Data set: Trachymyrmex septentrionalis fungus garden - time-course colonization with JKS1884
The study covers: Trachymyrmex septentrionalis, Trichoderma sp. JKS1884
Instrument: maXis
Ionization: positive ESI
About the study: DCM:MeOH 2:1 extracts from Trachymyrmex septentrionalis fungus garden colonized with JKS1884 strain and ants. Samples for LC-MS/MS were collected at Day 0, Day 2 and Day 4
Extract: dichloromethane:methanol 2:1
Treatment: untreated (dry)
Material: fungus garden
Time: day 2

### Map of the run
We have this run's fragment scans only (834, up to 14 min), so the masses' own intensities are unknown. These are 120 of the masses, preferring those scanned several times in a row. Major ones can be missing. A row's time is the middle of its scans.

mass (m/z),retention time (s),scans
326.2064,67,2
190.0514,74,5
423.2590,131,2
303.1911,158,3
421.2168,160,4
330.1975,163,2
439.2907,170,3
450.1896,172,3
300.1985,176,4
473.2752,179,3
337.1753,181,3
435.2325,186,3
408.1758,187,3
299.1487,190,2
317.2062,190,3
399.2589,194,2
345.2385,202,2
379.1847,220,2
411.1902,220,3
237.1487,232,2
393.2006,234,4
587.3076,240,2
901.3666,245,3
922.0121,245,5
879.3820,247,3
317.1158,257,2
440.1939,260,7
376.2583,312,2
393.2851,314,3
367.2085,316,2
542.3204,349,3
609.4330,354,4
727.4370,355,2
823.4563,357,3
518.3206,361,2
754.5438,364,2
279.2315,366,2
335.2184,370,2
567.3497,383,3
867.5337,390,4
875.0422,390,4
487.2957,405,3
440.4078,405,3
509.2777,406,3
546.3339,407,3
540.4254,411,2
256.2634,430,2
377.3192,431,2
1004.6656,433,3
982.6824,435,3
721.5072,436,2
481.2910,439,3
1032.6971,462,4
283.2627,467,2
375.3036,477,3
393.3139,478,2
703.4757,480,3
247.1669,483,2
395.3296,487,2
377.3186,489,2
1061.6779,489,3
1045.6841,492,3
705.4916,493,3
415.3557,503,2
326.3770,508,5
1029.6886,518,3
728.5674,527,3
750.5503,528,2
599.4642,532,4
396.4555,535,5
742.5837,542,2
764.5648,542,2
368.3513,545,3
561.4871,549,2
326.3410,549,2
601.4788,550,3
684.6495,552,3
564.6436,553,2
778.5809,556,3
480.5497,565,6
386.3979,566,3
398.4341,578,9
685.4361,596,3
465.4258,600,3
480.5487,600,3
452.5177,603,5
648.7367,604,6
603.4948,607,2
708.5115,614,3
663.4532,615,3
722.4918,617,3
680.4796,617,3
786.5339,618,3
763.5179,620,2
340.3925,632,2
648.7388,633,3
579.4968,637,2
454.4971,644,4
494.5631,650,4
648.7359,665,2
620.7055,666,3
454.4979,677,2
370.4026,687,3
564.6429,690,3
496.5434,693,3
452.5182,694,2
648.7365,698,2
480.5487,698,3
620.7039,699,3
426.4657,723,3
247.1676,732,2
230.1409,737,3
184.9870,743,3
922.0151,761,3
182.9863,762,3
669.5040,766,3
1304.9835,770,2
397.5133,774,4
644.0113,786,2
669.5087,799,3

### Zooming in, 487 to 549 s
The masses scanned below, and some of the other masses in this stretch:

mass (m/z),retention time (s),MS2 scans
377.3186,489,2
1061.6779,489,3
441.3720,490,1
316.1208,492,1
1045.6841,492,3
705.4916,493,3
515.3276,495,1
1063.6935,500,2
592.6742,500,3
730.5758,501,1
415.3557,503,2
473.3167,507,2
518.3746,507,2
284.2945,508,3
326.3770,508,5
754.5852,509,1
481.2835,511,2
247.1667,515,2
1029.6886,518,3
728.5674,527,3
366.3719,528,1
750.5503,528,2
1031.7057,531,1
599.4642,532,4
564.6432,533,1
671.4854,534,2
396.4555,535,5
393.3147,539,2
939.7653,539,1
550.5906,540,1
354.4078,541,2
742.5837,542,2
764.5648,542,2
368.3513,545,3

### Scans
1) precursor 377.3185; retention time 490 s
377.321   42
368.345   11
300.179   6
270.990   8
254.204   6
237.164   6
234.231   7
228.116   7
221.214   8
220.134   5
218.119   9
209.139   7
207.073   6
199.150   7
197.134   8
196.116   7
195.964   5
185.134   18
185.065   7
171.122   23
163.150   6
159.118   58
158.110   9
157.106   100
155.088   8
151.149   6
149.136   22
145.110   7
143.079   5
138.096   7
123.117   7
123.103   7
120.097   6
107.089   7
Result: Ion formula C28H41+; adduct and structure open. This scan alone may not settle the call. Much of the strong signal is not assigned to this ion.

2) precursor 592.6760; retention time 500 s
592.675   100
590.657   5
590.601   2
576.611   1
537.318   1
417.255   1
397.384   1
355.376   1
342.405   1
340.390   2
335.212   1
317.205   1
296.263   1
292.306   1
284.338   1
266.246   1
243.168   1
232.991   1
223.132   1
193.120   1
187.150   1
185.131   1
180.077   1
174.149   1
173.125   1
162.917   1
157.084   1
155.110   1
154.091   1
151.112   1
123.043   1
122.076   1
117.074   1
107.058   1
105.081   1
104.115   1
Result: Ion formula C41H86N+; adduct and structure open. This scan alone may not settle the call.

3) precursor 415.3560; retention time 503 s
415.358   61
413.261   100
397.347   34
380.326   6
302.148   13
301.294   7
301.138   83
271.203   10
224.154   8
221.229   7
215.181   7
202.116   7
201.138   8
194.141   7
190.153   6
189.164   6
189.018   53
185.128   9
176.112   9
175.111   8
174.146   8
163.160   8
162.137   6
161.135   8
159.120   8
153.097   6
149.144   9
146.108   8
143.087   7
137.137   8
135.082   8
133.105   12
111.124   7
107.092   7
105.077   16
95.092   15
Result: Best ion formula, uncertain: C28H47O2+. Much of the strong signal is not assigned to this ion.

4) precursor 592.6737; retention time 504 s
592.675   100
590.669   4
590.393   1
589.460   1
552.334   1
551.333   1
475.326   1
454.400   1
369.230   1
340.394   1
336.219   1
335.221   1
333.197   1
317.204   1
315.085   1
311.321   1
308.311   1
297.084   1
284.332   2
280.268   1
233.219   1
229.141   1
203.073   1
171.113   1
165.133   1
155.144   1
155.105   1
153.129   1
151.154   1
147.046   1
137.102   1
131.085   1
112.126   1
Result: Best ion formula, uncertain: C41H86N+.

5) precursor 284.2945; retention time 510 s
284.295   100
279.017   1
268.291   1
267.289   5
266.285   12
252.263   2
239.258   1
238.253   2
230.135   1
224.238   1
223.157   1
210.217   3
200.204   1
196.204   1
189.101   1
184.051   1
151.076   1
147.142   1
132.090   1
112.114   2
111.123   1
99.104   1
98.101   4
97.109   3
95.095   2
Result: Likely formula C18H37NO ([M+H]+, ion C18H38NO+).

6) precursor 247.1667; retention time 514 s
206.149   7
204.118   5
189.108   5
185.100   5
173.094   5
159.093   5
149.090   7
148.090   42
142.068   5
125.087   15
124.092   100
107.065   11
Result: Ion formula C12H19N6+; adduct and structure open. This scan alone may not settle the call. Much of the strong signal is not assigned to this ion.

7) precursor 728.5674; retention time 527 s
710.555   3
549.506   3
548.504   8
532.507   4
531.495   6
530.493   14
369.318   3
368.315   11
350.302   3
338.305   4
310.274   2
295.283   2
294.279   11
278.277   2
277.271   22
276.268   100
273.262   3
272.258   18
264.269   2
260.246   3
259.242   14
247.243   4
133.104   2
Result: [M+H]+ of HexCer 35:2;O3, C41H77NO9.
Peak assignments:
  259.242 = C19H31+
  272.258 = C16H34NO2+
  276.268 = C19H34N+
  294.279 = C19H36NO+
  368.315 = C22H42NO3+
  548.504 = C35H66NO3+

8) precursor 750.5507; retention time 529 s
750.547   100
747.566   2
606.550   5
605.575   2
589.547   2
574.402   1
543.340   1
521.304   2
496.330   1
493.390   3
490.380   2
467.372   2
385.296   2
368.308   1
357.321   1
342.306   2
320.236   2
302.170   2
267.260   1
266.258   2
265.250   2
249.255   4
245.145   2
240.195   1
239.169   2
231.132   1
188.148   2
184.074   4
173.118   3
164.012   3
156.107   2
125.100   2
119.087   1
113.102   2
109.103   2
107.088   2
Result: Appears at about the same time as scan 7, and the two masses fit one molecule, C41H77NO9, as [M+H]+ there and [M+Na]+ here. Going by this scan only: By mass alone: 119.087 C9H11+, 109.103 C8H13+. No confident formula. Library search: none.

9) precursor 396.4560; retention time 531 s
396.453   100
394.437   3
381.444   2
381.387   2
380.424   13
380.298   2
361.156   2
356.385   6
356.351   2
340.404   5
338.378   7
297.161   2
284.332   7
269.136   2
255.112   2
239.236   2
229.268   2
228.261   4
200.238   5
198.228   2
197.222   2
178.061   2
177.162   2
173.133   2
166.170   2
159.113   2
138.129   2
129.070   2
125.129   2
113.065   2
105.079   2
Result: By mass alone: 138.129 C9H16N+, 129.070 C10H9+. No confident formula. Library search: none.

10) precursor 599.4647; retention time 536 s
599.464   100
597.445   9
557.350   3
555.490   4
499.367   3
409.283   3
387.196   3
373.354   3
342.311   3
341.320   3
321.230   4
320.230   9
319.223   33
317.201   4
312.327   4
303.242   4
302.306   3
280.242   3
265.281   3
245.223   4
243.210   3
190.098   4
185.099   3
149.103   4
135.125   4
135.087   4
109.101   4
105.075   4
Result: Best ion formula, uncertain: C36H64NaO5+. This scan alone may not settle the call.

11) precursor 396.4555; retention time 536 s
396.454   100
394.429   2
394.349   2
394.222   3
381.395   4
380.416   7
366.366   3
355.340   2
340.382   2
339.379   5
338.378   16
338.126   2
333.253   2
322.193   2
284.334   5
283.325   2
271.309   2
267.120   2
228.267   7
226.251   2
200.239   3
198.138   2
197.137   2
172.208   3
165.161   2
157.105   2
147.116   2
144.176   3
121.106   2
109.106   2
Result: By mass alone: 172.208 C11H26N+, 144.176 C9H22N+. No confident formula. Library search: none.

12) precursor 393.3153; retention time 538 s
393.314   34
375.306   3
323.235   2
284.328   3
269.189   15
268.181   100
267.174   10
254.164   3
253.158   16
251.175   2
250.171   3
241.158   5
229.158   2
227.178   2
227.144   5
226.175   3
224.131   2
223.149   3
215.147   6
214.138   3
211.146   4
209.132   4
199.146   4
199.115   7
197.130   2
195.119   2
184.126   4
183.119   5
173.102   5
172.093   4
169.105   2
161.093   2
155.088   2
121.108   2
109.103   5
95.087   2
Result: Best ion formula, uncertain: C28H41O+. This scan alone may not settle the call.

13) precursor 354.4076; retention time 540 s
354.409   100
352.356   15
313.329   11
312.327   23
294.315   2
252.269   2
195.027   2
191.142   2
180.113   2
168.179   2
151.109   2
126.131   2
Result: Best ion formula, uncertain: C24H52N+.

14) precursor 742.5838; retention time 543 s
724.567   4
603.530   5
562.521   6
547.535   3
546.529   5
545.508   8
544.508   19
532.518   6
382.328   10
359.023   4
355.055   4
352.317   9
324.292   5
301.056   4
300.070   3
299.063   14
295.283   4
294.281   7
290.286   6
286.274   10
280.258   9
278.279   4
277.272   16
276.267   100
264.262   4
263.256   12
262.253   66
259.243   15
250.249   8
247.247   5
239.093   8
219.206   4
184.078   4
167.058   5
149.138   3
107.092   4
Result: Ion formula C42H80NO9+; adduct and structure open.

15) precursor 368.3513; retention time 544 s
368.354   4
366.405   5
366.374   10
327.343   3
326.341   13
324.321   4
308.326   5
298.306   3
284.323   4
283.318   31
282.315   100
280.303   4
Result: Ion formula C23H46NO2+; adduct and structure open. This scan alone may not settle the call.

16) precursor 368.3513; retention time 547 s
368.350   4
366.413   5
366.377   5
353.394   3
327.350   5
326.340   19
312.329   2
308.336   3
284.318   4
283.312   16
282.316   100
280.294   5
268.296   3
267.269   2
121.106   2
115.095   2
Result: Best ion formula, uncertain: C23H46NO2+. This scan alone may not settle the call.
Peak assignments:
  282.316 = C19H40N+ loss of C4H6O2
  368.350 = precursor

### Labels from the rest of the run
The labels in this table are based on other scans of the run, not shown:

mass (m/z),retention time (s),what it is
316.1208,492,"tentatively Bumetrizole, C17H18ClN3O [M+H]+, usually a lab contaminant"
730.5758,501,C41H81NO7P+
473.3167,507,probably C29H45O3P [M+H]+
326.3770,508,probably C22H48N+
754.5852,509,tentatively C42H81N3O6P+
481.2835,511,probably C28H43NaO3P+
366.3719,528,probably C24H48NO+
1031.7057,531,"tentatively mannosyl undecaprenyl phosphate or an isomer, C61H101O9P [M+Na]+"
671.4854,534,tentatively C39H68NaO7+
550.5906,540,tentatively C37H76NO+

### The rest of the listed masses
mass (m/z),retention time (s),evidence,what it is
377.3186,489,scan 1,probably C28H41+ (the spectrum may be mixed)
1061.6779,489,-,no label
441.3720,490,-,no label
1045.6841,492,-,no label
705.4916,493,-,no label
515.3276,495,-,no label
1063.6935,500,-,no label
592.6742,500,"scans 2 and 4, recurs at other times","probably C41H86N+ (perhaps background, or a peak's tail)"
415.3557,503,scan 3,tentatively C28H47O2+ (the spectrum may be mixed)
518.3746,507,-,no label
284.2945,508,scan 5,probably C18H37NO [M+H]+
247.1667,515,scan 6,probably C12H19N6+ (the spectrum may be mixed)
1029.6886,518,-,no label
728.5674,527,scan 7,"HexCer 35:2;O3, C41H77NO9 [M+H]+"
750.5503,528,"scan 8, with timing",probably [M+Na]+ of the molecule that gives 728.5674 (HexCer 35:2;O3)
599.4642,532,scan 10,tentatively C36H64NaO5+
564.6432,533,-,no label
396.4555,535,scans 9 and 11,no label
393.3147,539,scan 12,tentatively C28H41O+
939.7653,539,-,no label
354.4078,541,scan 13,tentatively C24H52N+
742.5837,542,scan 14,probably C42H80NO9+
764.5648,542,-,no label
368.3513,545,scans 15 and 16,probably C23H46NO2+

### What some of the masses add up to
- At 527 s, 2 masses probably come from one molecule, HexCer 35:2;O3 (C41H77NO9): 728.5674 [M+H]+ and 750.5503 [M+Na]+.